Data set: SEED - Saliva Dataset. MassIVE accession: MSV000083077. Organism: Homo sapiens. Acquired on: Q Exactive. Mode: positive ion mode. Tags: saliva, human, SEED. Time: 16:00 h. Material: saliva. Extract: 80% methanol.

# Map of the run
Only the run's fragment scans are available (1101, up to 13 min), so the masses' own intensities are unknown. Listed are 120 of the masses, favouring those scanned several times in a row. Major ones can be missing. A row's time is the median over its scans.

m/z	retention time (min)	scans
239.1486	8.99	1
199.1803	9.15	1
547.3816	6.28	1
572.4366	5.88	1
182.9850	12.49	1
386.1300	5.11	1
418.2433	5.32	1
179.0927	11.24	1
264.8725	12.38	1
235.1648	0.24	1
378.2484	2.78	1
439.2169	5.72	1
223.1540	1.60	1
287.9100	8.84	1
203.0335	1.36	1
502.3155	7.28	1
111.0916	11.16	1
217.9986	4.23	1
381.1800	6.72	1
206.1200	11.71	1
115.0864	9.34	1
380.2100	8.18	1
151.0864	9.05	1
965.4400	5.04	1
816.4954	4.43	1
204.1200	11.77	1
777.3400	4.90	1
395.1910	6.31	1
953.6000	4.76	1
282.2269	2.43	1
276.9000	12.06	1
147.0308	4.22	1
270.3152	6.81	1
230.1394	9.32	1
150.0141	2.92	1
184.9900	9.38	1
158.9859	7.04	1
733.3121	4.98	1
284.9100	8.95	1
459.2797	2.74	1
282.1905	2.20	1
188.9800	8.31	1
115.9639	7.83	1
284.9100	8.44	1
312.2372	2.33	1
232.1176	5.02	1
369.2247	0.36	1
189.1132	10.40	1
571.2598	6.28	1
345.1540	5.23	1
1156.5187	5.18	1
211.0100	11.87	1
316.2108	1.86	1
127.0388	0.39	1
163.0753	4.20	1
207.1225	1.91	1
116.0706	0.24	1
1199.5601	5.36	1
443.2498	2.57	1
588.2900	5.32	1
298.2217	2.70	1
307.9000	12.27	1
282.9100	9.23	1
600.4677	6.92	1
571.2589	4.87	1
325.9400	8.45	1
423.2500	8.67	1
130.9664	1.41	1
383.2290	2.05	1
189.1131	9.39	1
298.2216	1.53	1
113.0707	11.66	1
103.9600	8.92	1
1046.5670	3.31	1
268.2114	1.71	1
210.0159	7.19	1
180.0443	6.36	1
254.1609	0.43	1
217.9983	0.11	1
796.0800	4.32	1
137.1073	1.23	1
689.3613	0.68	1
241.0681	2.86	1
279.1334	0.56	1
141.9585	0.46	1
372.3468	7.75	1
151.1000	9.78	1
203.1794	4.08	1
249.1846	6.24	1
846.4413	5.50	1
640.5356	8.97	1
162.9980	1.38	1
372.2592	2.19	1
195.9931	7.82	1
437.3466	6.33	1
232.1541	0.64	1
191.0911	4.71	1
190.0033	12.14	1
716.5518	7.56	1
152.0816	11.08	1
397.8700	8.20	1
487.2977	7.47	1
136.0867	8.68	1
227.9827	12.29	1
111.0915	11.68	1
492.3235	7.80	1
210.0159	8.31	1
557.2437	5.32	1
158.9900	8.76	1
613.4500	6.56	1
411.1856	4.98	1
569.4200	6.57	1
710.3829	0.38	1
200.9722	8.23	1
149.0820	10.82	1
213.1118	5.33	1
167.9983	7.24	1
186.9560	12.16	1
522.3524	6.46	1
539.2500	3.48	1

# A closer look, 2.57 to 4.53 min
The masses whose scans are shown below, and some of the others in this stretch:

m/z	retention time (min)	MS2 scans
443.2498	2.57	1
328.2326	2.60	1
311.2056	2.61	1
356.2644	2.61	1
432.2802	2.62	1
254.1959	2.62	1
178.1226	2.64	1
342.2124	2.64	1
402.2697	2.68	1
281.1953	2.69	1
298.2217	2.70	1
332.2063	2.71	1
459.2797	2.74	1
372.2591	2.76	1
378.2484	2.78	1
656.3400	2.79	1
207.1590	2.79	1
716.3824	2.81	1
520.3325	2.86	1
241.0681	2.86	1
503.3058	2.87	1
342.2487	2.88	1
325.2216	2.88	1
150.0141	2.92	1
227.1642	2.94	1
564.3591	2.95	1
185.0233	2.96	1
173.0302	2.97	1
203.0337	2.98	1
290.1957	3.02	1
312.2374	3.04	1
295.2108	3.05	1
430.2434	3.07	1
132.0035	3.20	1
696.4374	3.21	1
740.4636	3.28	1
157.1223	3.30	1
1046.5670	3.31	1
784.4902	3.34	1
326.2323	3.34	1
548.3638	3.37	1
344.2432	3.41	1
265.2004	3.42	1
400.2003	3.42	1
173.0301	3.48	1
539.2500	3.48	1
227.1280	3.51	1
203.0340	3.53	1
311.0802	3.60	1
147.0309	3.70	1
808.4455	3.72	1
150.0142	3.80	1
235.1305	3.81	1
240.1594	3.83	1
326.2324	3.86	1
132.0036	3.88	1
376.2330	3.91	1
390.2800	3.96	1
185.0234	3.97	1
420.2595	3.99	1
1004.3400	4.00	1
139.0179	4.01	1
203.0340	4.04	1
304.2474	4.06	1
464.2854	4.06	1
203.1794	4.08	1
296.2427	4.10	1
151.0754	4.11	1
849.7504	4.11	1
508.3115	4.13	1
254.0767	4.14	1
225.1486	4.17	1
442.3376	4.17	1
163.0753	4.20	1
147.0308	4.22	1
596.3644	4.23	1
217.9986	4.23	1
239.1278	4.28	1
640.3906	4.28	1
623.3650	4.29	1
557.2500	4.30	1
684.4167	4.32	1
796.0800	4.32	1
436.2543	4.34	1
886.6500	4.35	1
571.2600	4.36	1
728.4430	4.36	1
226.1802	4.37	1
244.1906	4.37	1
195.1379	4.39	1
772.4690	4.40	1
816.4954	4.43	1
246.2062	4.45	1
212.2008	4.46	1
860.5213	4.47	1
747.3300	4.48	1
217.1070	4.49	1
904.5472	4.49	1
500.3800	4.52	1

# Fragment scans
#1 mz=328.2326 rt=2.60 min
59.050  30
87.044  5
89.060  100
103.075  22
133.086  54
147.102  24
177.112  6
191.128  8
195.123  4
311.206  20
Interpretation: Likely formula C14H30O7 ([M+NH4]+, ion C14H34NO7+).
Fragment ions: 59.050 C3H7O+; 87.044 C4H7O2+; 89.060 C4H9O2+; 103.075 C5H11O2+; 133.086 C6H13O3+; 147.102 C7H15O3+; 177.112 C8H17O4+; 195.123 C8H19O5+ (loss of C6H15NO2); 311.206 C14H31O7+ (loss of NH3)
Possible structures for C14H30O7 [M+NH4]+ (probability): OCCCOCCOCCOCCOCCOCCCO, p=0.10; OCCCOCCCOCCOCCOCCOCCO (in silico), p=0.05; CC(O)COC(C)COCCOCCOCCOCCO (in silico), p=0.04; something else, p=0.81

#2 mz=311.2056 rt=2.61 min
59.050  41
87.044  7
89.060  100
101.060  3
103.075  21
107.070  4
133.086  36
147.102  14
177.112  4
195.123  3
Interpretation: Appears at about the same time as scan 1, and the two masses fit one molecule, C14H30O7, as [M+NH4]+ there and [M+H]+ here. The ion is then C14H31O7+.
Fragment ions: 59.050 C3H7O+; 87.044 C4H7O2+; 89.060 C4H9O2+; 103.075 C5H11O2+; 133.086 C6H13O3+ (loss of C8H18O4); 147.102 C7H15O3+ (loss of C7H16O4)
Possible structures for C14H30O7 [M+H]+ (probability): CC(O)COC(C)COCCOCCOCCOCCO (in silico), p=0.08; CC(CO)OCC(C)OCCOCCOCCOCCO (in silico), p=0.07; CC(O)COCCOCCOCCOCCOCC(C)O (in silico), p=0.03; something else, p=0.82

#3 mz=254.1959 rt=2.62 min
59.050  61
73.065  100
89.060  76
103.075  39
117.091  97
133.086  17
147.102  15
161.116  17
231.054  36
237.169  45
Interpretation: Likely formula C11H24O5 ([M+NH4]+, ion C11H28NO5+).
Fragment ions: 59.050 C3H7O+; 73.065 C4H9O+; 89.060 C4H9O2+; 103.075 C5H11O2+; 117.091 C6H13O2+; 133.086 C6H13O3+; 161.116 C8H17O3+; 237.169 C11H25O5+ (loss of NH3)

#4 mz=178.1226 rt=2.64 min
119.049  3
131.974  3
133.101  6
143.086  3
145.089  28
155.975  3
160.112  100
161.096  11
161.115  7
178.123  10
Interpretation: Likely formula C11H15NO ([M+H]+, ion C11H16NO+).
Fragment ions: 133.101 C10H13+ (loss of CH3NO); 145.089 C10H11N+•; 160.112 C11H14N+ (loss of H2O); 161.096 C11H13O+ (loss of NH3); 178.123 precursor

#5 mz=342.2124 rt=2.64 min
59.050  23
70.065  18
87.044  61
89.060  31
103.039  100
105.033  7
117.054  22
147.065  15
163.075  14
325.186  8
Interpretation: Likely formula C14H28O8 ([M+NH4]+, ion C14H32NO8+).
Fragment ions: 59.050 C3H7O+; 87.044 C4H7O2+; 89.060 C4H9O2+; 103.039 C4H7O3+; 105.033 C7H5O+; 117.054 C5H9O3+; 147.065 C6H11O4+; 163.075 C10H11O2+; 325.186 C14H29O8+ (loss of NH3)
Possible structures for C14H28O8 [M+NH4]+ (probability): COCCOCCOCCOCCOCCOCC(=O)OC, p=0.19; formylmethyl hexaethylene glycol, O=CCOCCOCCOCCOCCOCCOCCO, p=0.04; COC(=O)CCOCCOCCOCCOCCOCCO, p=0.04; something else, p=0.73

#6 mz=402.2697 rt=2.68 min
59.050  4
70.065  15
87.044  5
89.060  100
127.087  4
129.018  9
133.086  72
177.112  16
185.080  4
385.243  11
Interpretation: Likely formula C17H36O9 ([M+NH4]+, ion C17H40NO9+).
Fragment ions: 87.044 C4H7O2+; 89.060 C4H9O2+; 129.018 C5H5O4+; 133.086 C6H13O3+; 177.112 C8H17O4+; 385.243 C17H37O9+ (loss of NH3)
Possible structures for C17H36O9 [M+NH4]+ (probability): COCCOCCOCCOCCOCCOCCOCCOCCO, p=0.23; OCCOCCOCCOCCCOCCOCCOCCOCCO (in silico), p=0.06; OCCOCCOCCCOCCOCCOCCOCCOCCO (in silico), p=0.03; something else, p=0.68

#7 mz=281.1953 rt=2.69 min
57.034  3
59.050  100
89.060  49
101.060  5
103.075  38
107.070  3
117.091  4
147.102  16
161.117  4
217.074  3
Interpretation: Likely formula C13H28O6 ([M+H]+, ion C13H29O6+). Likely class: Organooxygen compounds.
Fragment ions: 59.050 C3H7O+; 89.060 C4H9O2+ (loss of C9H20O4); 101.060 C5H9O2+; 103.075 C5H11O2+ (loss of C8H18O4); 147.102 C7H15O3+ (loss of C6H14O3); 161.117 C8H17O3+ (loss of C5H12O3)

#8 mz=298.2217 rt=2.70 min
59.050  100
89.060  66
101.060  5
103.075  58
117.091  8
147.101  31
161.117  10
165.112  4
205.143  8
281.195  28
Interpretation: Comes out with scan 7, and the two masses fit one molecule, C13H28O6, as [M+H]+ there and [M+NH4]+ here. The ion is then C13H32NO6+.
Fragment ions: 59.050 C3H7O+; 89.060 C4H9O2+; 101.060 C5H9O2+; 103.075 C5H11O2+; 117.091 C6H13O2+; 147.101 C7H15O3+; 161.117 C8H17O3+; 165.112 C7H17O4+ (loss of C6H15NO2); 205.143 C10H21O4+; 281.195 C13H29O6+ (loss of NH3)
Possible structures for C13H28O6 [M+NH4]+ (probability): COCCOCCCOCCOCCOCCOC (in silico), p=0.09; OCCCOCCCOCCCOCCOCCO (in silico), p=0.03; something else, p=0.88

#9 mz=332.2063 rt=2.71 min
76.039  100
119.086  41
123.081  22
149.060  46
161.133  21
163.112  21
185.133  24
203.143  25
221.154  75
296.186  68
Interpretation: Likely formula C16H29NO6 ([M+H]+, ion C16H30NO6+).
Fragment ions: 76.039 C2H6NO2+; 119.086 C9H11+; 123.081 C8H11O+; 149.060 C9H9O2+; 161.133 C12H17+; 163.112 C11H15O+; 185.133 C14H17+; 203.143 C14H19O+; 221.154 C14H21O2+; 296.186 C16H26NO4+ (loss of 2 H2O)

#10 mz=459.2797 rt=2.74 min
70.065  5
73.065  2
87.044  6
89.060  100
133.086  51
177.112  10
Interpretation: decaethylene glycol, OCCOCCOCCOCCOCCOCCOCCOCCOCCOCCO; C20H42O11, [M+H]+. No standard was run.
Fragment ions: 87.044 C4H7O2+; 89.060 C4H9O2+ (piece *CCOCCO); 133.086 C6H13O3+ (piece *CCOCCOCCO); 177.112 C8H17O4+ (piece *CCOCCOCCOCCO)
Possible structures for C20H42O11 [M+H]+ (probability): decaethylene glycol, OCCOCCOCCOCCOCCOCCOCCOCCOCCOCCO, p=0.91; something else, p=0.09

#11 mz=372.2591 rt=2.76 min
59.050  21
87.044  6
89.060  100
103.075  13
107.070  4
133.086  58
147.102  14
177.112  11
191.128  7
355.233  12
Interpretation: Likely formula C16H34O8 ([M+NH4]+, ion C16H38NO8+).
Fragment ions: 59.050 C3H7O+; 87.044 C4H7O2+; 89.060 C4H9O2+; 103.075 C5H11O2+; 107.070 C4H11O3+; 133.086 C6H13O3+; 147.102 C7H15O3+; 177.112 C8H17O4+; 191.128 C9H19O4+; 355.233 C16H35O8+ (loss of NH3)
Possible structures for C16H34O8 [M+NH4]+ (probability): COCCOCCOCCOCCOCCOCCOCCOC, p=0.08; CC(O)COC(C)COCCOCCOCCOCCOCCO (in silico), p=0.06; OCCCOCCOCCOCCOCCOCCOCCCO, p=0.04; something else, p=0.82

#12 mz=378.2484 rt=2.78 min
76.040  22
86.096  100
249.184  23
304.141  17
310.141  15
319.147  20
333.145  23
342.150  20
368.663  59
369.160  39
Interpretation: Fragments with one fitting formula: 86.096 C5H12N+, 76.040 C2H6NO2+. Possible markers: 86.096 (leucine or isoleucine immonium). No confident formula. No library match.

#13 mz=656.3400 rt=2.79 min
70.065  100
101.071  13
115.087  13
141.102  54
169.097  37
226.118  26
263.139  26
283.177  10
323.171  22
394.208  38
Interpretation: Likely formula C32H45N7O8 ([M+H]+, ion C32H46N7O8+).
Fragment ions: 70.065 C4H8N+; 101.071 C4H9N2O+; 115.087 C5H11N2O+; 141.102 C7H13N2O+; 169.097 C8H13N2O2+; 226.118 C10H16N3O3+; 263.139 C14H19N2O3+; 283.177 C13H23N4O3+; 394.208 C18H28N5O5+
Possible structures for C32H45N7O8 [M+H]+ (probability): CC(N)C(=O)N1CCCC1C(=O)N1CCCC1C(=O)NC(CCC(N)=O)C(=O)N1CCCC1C(=O)NC(Cc1ccccc1)C(=O)O (in silico), p=0.22; something else, p=0.78

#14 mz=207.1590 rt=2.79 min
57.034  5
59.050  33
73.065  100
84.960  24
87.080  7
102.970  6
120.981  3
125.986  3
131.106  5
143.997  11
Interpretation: Likely formula C10H22O4 ([M+H]+, ion C10H23O4+).
Fragment ions: 57.034 C3H5O+; 59.050 C3H7O+ (loss of C7H16O3); 73.065 C4H9O+ (loss of C6H14O3); 87.080 C5H11O+ (loss of C5H12O3); 131.106 C7H15O2+ (loss of C3H8O2)
Possible structures for C10H22O4 [M+H]+ (probability): 3-[3-(3-methoxypropoxy)propoxy]propan-1-ol, COCCCOCCCOCCCO, p=0.18; COCC(C)OCC(C)OCC(C)O, p=0.12; something else, p=0.70

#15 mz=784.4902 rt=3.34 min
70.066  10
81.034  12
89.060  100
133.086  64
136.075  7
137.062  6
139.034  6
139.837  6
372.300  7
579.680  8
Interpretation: [M+NH4]+ of C34H70O18, probably HO-PEG17-OH, OCCOCCOCCOCCOCCOCCOCCOCCOCCOCCOCCOCCOCCOCCOCCOCCOCCO.
Fragment ions: 81.034 C5H5O+; 89.060 C4H9O2+ (piece *CCOCCO); 133.086 C6H13O3+ (piece *CCOCCOCCO)
Possible structures for C34H70O18 [M+NH4]+ (probability): HO-PEG17-OH, OCCOCCOCCOCCOCCOCCOCCOCCOCCOCCOCCOCCOCCOCCOCCOCCOCCO, p=0.84; something else, p=0.16

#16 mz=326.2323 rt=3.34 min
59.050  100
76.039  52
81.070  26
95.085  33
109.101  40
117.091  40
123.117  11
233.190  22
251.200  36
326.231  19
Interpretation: Ion formula C18H32NO4+; adduct and structure open. A better scan would help confirm this.
Fragment ions: 59.050 C3H7O+; 76.039 C2H6NO2+; 81.070 C6H9+; 95.085 C7H11+; 109.101 C8H13+; 117.091 C6H13O2+; 123.117 C9H15+; 233.190 C16H25O+ (loss of C2H7NO3); 251.200 C16H27O2+ (loss of C2H5NO2); 326.231 precursor

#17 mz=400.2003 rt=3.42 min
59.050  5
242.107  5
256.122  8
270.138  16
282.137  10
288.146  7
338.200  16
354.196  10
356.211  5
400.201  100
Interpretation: Reads as metal adduct ion.

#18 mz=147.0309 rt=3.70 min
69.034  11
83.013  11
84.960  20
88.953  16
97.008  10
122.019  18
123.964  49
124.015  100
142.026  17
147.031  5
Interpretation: Fragments with one fitting formula: 83.013 C4H3O2+, 69.034 C4H5O+. No confident formula. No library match.

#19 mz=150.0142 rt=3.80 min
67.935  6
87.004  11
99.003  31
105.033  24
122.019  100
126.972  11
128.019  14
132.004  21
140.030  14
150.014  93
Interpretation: Probably not a sample metabolite as such: magnesium adduct ion, MgC4H7O3Na+.

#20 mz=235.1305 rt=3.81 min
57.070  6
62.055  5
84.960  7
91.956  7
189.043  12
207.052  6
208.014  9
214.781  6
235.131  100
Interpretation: Ion formula C12H20NaO3+; adduct and structure open. This ion alone may not settle the call.

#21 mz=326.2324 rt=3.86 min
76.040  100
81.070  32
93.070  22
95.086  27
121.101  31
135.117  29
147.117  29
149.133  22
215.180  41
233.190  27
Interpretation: A weak lead: FA 16:2;O amide of glycine, C18H31NO4, [M+H]+.
Fragment ions: 76.040 C2H6NO2+; 81.070 C6H9+; 93.070 C7H9+; 95.086 C7H11+; 121.101 C9H13+; 135.117 C10H15+ (loss of C8H17NO4); 147.117 C11H15+ (loss of C7H17NO4); 149.133 C11H17+ (loss of C7H15NO4); 215.180 C16H23+; 233.190 C16H25O+ (loss of C2H7NO3)

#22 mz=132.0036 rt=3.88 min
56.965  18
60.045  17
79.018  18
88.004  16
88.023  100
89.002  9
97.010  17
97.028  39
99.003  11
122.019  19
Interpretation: No confident formula. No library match.

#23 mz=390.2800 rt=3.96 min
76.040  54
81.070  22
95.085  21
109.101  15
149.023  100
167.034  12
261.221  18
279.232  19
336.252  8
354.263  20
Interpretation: Fragments with one fitting formula: 109.101 C8H13+, 95.085 C7H11+, 81.070 C6H9+, 76.040 C2H6NO2+. No confident formula. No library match.

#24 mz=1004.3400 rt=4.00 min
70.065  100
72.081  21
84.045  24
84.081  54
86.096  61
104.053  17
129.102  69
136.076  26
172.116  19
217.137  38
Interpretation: Fragments with one fitting formula: 136.076 C8H10NO+, 129.102 C6H13N2O+, 86.096 C5H12N+, 84.081 C5H10N+, 84.045 C4H6NO+, 72.081 C4H10N+, 70.065 C4H8N+. Possible markers: 136.076 (tyrosine immonium), 86.096 (leucine or isoleucine immonium), 84.081 (lysine or pipecolate immonium). No confident formula. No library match.

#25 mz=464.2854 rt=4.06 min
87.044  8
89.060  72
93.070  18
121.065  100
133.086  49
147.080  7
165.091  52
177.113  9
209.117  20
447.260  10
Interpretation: [M+NH4]+ of C22H38O9; best candidate, uncertain: OCCOCCOCCOCCOCCOCCOCCOCCOc1ccccc1.
Fragment ions: 87.044 C4H7O2+; 89.060 C4H9O2+; 93.070 C7H9+; 121.065 C8H9O+; 133.086 C6H13O3+; 147.080 C10H11O+; 165.091 C10H13O2+; 177.113 C8H17O4+; 209.117 C12H17O3+; 447.260 C22H39O9+ (loss of NH3)
Possible structures for C22H38O9 [M+NH4]+ (probability): OCCOCCOCCOCCOCCOCCOCCOCCOc1ccccc1, p=0.68; something else, p=0.32

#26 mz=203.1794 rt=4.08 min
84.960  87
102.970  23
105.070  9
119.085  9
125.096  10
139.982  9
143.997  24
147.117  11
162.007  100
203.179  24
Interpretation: Ion formula C15H23+; adduct and structure open. A better scan would help confirm this. Some main peaks are unassigned, so the spectrum may be mixed.

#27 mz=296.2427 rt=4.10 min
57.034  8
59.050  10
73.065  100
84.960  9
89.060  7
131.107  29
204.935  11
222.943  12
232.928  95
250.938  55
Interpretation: Likely formula C14H30O5 ([M+NH4]+, ion C14H34NO5+). Some main peaks are unassigned, so the spectrum may be mixed.

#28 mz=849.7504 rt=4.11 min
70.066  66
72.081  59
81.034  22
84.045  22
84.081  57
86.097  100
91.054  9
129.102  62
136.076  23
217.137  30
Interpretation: Fragments with one fitting formula: 136.076 C8H10NO+, 129.102 C6H13N2O+, 91.054 C7H7+, 86.097 C5H12N+, 84.081 C5H10N+, 84.045 C4H6NO+, 81.034 C5H5O+, 72.081 C4H10N+, 70.066 C4H8N+. Possible markers: 136.076 (tyrosine immonium), 86.097 (leucine or isoleucine immonium), 84.081 (lysine or pipecolate immonium). No confident formula. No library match.

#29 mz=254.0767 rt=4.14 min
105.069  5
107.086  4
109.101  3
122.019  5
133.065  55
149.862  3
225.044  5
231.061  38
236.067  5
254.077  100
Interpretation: Fragments with one fitting formula: 105.069 C8H9+. No confident formula. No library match.

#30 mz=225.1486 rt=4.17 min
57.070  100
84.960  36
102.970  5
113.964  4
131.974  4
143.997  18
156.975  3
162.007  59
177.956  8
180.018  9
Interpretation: Ion formula probably C13H21O3+. This ion alone may not settle the call. Some main peaks are unassigned, so the spectrum may be mixed.

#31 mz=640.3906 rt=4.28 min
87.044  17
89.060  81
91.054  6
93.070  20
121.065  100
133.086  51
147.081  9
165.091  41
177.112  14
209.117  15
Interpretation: [M+NH4]+ of C30H54O13, probably OCCOCCOCCOCCOCCOCCOCCOCCOCCOCCOCCOCCOc1ccccc1.
Fragment ions: 87.044 C4H7O2+; 89.060 C4H9O2+ (piece *CCOCCO); 91.054 C7H7+; 93.070 C7H9+; 121.065 C8H9O+ (piece *CCOc1ccccc1); 133.086 C6H13O3+ (piece *CCOCCOCCO); 147.081 C10H11O+; 165.091 C10H13O2+ (piece *CCOCCOc1ccccc1); 177.112 C8H17O4+ (piece *CCOCCOCCOCCO); 209.117 C12H17O3+ (piece *CCOCCOCCOc1ccccc1)
Possible structures for C30H54O13 [M+NH4]+ (probability): OCCOCCOCCOCCOCCOCCOCCOCCOCCOCCOCCOCCOc1ccccc1, p=0.75; something else, p=0.25

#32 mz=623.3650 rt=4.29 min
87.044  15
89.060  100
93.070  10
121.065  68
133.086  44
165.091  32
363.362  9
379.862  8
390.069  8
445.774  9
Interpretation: Elutes with scan 31, and the two masses fit one molecule, C30H54O13, as [M+NH4]+ there and [M+H]+ here. [M+H]+ of C30H54O13; best candidate, uncertain: OCCOCCOCCOCCOCCOCCOCCOCCOCCOCCOCCOCCOc1ccccc1.
Fragment ions: 87.044 C4H7O2+; 89.060 C4H9O2+; 93.070 C7H9+; 121.065 C8H9O+; 133.086 C6H13O3+; 165.091 C10H13O2+; 363.362 C25H47O+
Possible structures for C30H54O13 [M+H]+ (probability): OCCOCCOCCOCCOCCOCCOCCOCCOCCOCCOCCOCCOc1ccccc1, p=0.70; something else, p=0.30

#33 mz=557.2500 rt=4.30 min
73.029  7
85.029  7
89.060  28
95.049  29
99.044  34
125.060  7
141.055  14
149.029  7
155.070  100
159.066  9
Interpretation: Fragments with one fitting formula: 155.070 C8H11O3+, 141.055 C7H9O3+, 125.060 C7H9O2+, 99.044 C5H7O2+, 95.049 C6H7O+, 89.060 C4H9O2+, 85.029 C4H5O2+, 73.029 C3H5O2+. Possible markers: 89.060 (polyethylene glycol unit). No confident formula. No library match.

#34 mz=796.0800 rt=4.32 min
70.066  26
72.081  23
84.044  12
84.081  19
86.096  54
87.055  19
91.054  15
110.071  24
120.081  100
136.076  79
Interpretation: Fragments with one fitting formula: 136.076 C8H10NO+, 120.081 C8H10N+, 110.071 C5H8N3+, 91.054 C7H7+, 87.055 C3H7N2O+, 86.096 C5H12N+, 84.081 C5H10N+, 84.044 C4H6NO+, 72.081 C4H10N+, 70.066 C4H8N+. Possible markers: 136.076 (tyrosine immonium), 120.081 (phenylalanine immonium), 110.071 (histidine immonium). No confident formula. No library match.

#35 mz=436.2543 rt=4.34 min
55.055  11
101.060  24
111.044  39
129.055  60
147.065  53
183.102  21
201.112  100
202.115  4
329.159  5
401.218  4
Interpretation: [M+NH4]+ of C20H34O9, probably (AA-BD)2 linear, O=C(O)CCCCC(=O)OCCCCOC(=O)CCCCC(=O)OCCCCO.
Fragment ions: 55.055 C4H7+; 101.060 C5H9O2+ (piece *CCCCC(=O)O); 111.044 C6H7O2+; 129.055 C6H9O3+; 147.065 C6H11O4+ (piece *OC(=O)CCCCC(=O)O); 183.102 C10H15O3+; 201.112 C10H17O4+; 401.218 C20H33O8+ (loss of H2O + NH3)
Possible structures for C20H34O9 [M+NH4]+ (probability): (AA-BD)2 linear, O=C(O)CCCCC(=O)OCCCCOC(=O)CCCCC(=O)OCCCCO, p=0.81; something else, p=0.19

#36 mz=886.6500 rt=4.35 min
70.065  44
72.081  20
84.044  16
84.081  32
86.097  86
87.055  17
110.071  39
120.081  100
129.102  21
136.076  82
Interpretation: Fragments with one fitting formula: 136.076 C8H10NO+, 129.102 C6H13N2O+, 120.081 C8H10N+, 110.071 C5H8N3+, 87.055 C3H7N2O+, 86.097 C5H12N+, 84.081 C5H10N+, 84.044 C4H6NO+, 72.081 C4H10N+, 70.065 C4H8N+. Possible markers: 136.076 (tyrosine immonium), 120.081 (phenylalanine immonium), 110.071 (histidine immonium). No confident formula. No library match.

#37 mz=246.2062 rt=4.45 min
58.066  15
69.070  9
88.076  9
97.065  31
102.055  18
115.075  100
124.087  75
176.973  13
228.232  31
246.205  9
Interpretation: [M+H]+ of C13H27NO3; a weak lead is CCCCCCCCCNC(C(=O)O)C(C)O or something close to it.
Fragment ions: 58.066 C3H8N+ (loss of C10H20O3); 69.070 C5H9+ (loss of C8H19NO3); 88.076 C4H10NO+ (loss of C9H18O2); 97.065 C6H9O+; 102.055 C4H8NO2+ (loss of C9H20O); 115.075 C6H11O2+ (loss of C7H17NO); 246.205 precursor
Possible structures for C13H27NO3 [M+H]+ (probability): CCCCCCCCCNC(C(=O)O)C(C)O, p=0.33; CCCCCCCC(C)NC(C(=O)O)C(C)O, p=0.16; something else, p=0.51

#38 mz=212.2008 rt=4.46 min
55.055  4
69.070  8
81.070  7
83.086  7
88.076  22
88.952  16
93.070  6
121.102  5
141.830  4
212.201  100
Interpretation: Likely formula C13H25NO ([M+H]+, ion C13H26NO+).
Fragment ions: 55.055 C4H7+ (loss of C9H19NO); 69.070 C5H9+ (loss of C8H17NO); 81.070 C6H9+ (loss of C7H17NO); 83.086 C6H11+ (loss of C7H15NO); 88.076 C4H10NO+ (loss of C9H16); 93.070 C7H9+; 212.201 precursor

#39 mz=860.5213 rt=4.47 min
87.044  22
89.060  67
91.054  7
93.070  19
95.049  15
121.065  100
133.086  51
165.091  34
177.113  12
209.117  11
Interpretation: Fragments with one fitting formula: 133.086 C6H13O3+, 121.065 C8H9O+, 95.049 C6H7O+, 93.070 C7H9+, 91.054 C7H7+, 89.060 C4H9O2+, 87.044 C4H7O2+. Possible markers: 133.086 (polyethylene glycol unit), 89.060 (polyethylene glycol unit). No confident formula. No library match.

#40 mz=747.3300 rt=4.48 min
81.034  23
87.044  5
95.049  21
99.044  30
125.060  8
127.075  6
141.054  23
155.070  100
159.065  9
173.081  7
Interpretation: Fragments with one fitting formula: 155.070 C8H11O3+, 141.054 C7H9O3+, 125.060 C7H9O2+, 99.044 C5H7O2+, 95.049 C6H7O+, 87.044 C4H7O2+, 81.034 C5H5O+. No confident formula. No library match.

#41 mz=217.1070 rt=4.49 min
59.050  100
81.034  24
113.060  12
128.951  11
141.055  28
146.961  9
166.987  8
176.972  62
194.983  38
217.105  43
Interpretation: Ion formula probably C10H17O5+.
Fragment ions: 59.050 C3H7O+ (loss of C7H10O4); 81.034 C5H5O+ (loss of C5H12O4); 113.060 C6H9O2+ (loss of C4H8O3); 141.055 C7H9O3+ (loss of C3H8O2); 217.105 precursor
Possible structures for C10H16O5 [M+H]+ (probability): COC1OC2(CC2O)C2OC(C)(C)OC12, p=0.25; COC1C(C2CO2)OC2OC(C)(C)OC21, p=0.06; something else, p=0.69

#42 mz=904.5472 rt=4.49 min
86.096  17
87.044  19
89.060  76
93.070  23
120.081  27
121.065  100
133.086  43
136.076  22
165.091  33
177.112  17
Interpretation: Ion formula probably C42H82NO19+.
Fragment ions: 87.044 C4H7O2+; 89.060 C4H9O2+; 93.070 C7H9+; 121.065 C8H9O+; 133.086 C6H13O3+; 165.091 C10H13O2+; 177.112 C8H17O4+

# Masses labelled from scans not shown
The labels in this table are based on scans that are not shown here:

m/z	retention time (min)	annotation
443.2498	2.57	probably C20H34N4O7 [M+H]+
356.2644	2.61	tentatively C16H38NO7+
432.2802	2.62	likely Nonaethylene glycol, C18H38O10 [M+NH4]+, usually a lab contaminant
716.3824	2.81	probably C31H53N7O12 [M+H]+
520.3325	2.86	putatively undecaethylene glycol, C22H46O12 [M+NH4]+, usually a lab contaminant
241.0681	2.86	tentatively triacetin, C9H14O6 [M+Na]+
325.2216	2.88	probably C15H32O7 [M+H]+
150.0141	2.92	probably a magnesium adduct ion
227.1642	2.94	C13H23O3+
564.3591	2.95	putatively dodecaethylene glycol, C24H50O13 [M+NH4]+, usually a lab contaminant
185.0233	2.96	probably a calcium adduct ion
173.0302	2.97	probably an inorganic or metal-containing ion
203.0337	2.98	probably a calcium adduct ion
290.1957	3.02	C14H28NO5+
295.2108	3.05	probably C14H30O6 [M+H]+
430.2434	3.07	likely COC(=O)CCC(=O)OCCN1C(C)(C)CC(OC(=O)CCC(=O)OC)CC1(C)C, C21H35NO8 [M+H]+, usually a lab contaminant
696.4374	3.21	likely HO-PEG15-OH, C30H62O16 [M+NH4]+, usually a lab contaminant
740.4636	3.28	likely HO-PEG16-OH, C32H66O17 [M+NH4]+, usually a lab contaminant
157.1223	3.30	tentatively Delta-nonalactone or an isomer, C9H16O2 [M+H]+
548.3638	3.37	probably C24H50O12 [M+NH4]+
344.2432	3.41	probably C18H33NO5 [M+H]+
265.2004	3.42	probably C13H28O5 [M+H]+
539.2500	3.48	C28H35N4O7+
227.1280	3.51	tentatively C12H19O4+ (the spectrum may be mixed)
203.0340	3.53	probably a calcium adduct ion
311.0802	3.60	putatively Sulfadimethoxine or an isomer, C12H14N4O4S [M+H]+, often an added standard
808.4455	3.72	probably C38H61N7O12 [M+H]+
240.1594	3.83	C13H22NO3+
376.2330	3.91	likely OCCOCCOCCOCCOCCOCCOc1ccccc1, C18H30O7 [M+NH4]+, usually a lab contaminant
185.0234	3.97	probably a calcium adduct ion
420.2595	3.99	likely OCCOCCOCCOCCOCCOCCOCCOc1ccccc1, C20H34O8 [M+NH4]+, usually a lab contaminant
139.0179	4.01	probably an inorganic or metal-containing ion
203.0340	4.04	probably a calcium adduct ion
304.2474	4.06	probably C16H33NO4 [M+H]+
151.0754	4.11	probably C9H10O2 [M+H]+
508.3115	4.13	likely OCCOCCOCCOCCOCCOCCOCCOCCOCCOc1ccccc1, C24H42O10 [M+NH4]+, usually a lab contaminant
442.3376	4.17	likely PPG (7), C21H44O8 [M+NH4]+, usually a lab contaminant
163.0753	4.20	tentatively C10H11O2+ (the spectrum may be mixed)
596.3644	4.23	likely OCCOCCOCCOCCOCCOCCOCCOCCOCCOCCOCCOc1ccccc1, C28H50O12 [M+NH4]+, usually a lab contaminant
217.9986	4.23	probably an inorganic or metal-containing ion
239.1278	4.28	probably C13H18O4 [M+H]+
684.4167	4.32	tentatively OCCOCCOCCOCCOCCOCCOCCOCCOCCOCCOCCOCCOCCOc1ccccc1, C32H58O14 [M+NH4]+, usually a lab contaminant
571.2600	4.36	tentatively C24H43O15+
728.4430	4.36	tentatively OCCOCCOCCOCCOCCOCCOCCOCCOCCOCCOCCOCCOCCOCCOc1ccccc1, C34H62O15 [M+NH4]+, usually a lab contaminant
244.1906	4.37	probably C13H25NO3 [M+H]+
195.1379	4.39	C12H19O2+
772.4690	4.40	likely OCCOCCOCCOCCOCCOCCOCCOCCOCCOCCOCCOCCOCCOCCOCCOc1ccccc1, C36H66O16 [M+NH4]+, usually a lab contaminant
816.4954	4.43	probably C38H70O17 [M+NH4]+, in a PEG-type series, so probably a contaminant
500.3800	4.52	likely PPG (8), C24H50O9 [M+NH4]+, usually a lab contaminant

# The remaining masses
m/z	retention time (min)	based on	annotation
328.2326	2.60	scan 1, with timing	probably [M+NH4]+ of the molecule that gives 311.2056 (C14H30O7)
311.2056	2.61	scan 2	probably C14H30O7 [M+H]+
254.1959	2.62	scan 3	probably C11H24O5 [M+NH4]+, in a PEG-type series, so probably a contaminant
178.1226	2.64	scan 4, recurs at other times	probably C11H15NO [M+H]+ (perhaps background, or a peak's tail)
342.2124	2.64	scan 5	probably C14H28O8 [M+NH4]+
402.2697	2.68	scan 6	probably C17H36O9 [M+NH4]+
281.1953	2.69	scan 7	probably C13H28O6 [M+H]+
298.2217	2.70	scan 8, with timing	probably [M+NH4]+ of the molecule that gives 281.1953 (C13H28O6)
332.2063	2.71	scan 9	probably C16H29NO6 [M+H]+
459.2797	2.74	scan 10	decaethylene glycol, C20H42O11 [M+H]+, usually a lab contaminant
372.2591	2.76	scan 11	probably C16H34O8 [M+NH4]+
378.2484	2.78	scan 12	unlabelled
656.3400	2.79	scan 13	probably C32H45N7O8 [M+H]+
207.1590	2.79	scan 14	probably C10H22O4 [M+H]+
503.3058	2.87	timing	probably [M+H]+ of the molecule that gives 520.3325 (putatively undecaethylene glycol), usually a lab contaminant
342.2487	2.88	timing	probably [M+NH4]+ of the molecule that gives 325.2216 (C15H32O7)
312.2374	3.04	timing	probably [M+NH4]+ of the molecule that gives 295.2108 (C14H30O6)
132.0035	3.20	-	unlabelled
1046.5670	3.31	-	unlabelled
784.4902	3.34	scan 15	likely HO-PEG17-OH, C34H70O18 [M+NH4]+, usually a lab contaminant
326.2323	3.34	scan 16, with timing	probably [M+H-H2O]+ of the molecule that gives 344.2432 (C18H33NO5)
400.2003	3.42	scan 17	probably a metal adduct ion
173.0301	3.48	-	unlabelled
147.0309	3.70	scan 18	unlabelled
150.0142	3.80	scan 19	probably a magnesium adduct ion
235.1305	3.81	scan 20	probably C12H20NaO3+
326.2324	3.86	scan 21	tentatively FA 16:2;O amide of glycine, C18H31NO4 [M+H]+
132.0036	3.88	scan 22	unlabelled
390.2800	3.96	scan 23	unlabelled
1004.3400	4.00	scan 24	unlabelled
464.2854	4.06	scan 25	tentatively OCCOCCOCCOCCOCCOCCOCCOCCOc1ccccc1, C22H38O9 [M+NH4]+, usually a lab contaminant
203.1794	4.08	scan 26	probably C15H23+ (the spectrum may be mixed)
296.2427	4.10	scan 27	probably C14H30O5 [M+NH4]+ (the spectrum may be mixed)
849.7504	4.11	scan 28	unlabelled
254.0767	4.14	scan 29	unlabelled
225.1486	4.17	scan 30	tentatively C13H21O3+ (the spectrum may be mixed)
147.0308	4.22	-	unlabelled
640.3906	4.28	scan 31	likely OCCOCCOCCOCCOCCOCCOCCOCCOCCOCCOCCOCCOc1ccccc1, C30H54O13 [M+NH4]+, usually a lab contaminant
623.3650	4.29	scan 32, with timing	probably [M+H]+ of the molecule that gives 640.3906 (C30H54O13), usually a lab contaminant
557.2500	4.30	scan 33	unlabelled
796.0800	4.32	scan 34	unlabelled
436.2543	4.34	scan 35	likely (AA-BD)2 linear, C20H34O9 [M+NH4]+, usually a lab contaminant
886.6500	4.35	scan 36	unlabelled
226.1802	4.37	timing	probably [M+H-H2O]+ of the molecule that gives 244.1906 (C13H25NO3)
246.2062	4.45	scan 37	tentatively CCCCCCCCCNC(C(=O)O)C(C)O or an isomer, C13H27NO3 [M+H]+
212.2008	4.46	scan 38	probably C13H25NO [M+H]+
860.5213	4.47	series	likely a PEG-type polymer or detergent, one of a series 44.026 Da apart in neutral mass
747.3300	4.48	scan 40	unlabelled
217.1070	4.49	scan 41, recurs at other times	tentatively C10H17O5+ (perhaps background, or a peak's tail)
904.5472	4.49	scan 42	tentatively C42H82NO19+, in a PEG-type series, so probably a contaminant

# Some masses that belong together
- At 2.61 min, 2 masses probably come from one molecule, C14H30O7: 311.2056 [M+H]+ and 328.2326 [M+NH4]+.
- At 2.69 min, 2 masses probably come from one molecule, C13H28O6: 281.1953 [M+H]+ and 298.2217 [M+NH4]+.
- At 2.86 min, 2 masses probably come from one molecule, putatively undecaethylene glycol (C22H46O12), usually a lab contaminant: 520.3325 [M+NH4]+ and 503.3058 [M+H]+.
- At 2.88 min, 2 masses probably come from one molecule, C15H32O7: 325.2216 [M+H]+ and 342.2487 [M+NH4]+.
- At 3.05 min, 2 masses probably come from one molecule, C14H30O6: 295.2108 [M+H]+ and 312.2374 [M+NH4]+.
- At 3.41 min, 2 masses probably come from one molecule, C18H33NO5: 344.2432 [M+H]+ and 326.2323 [M+H-H2O]+.
- At 4.28 min, 2 masses probably come from one molecule, likely OCCOCCOCCOCCOCCOCCOCCOCCOCCOCCOCCOCCOc1ccccc1 (C30H54O13), usually a lab contaminant: 640.3906 [M+NH4]+ and 623.3650 [M+H]+.
- At 4.37 min, 2 masses probably come from one molecule, C13H25NO3: 244.1906 [M+H]+ and 226.1802 [M+H-H2O]+.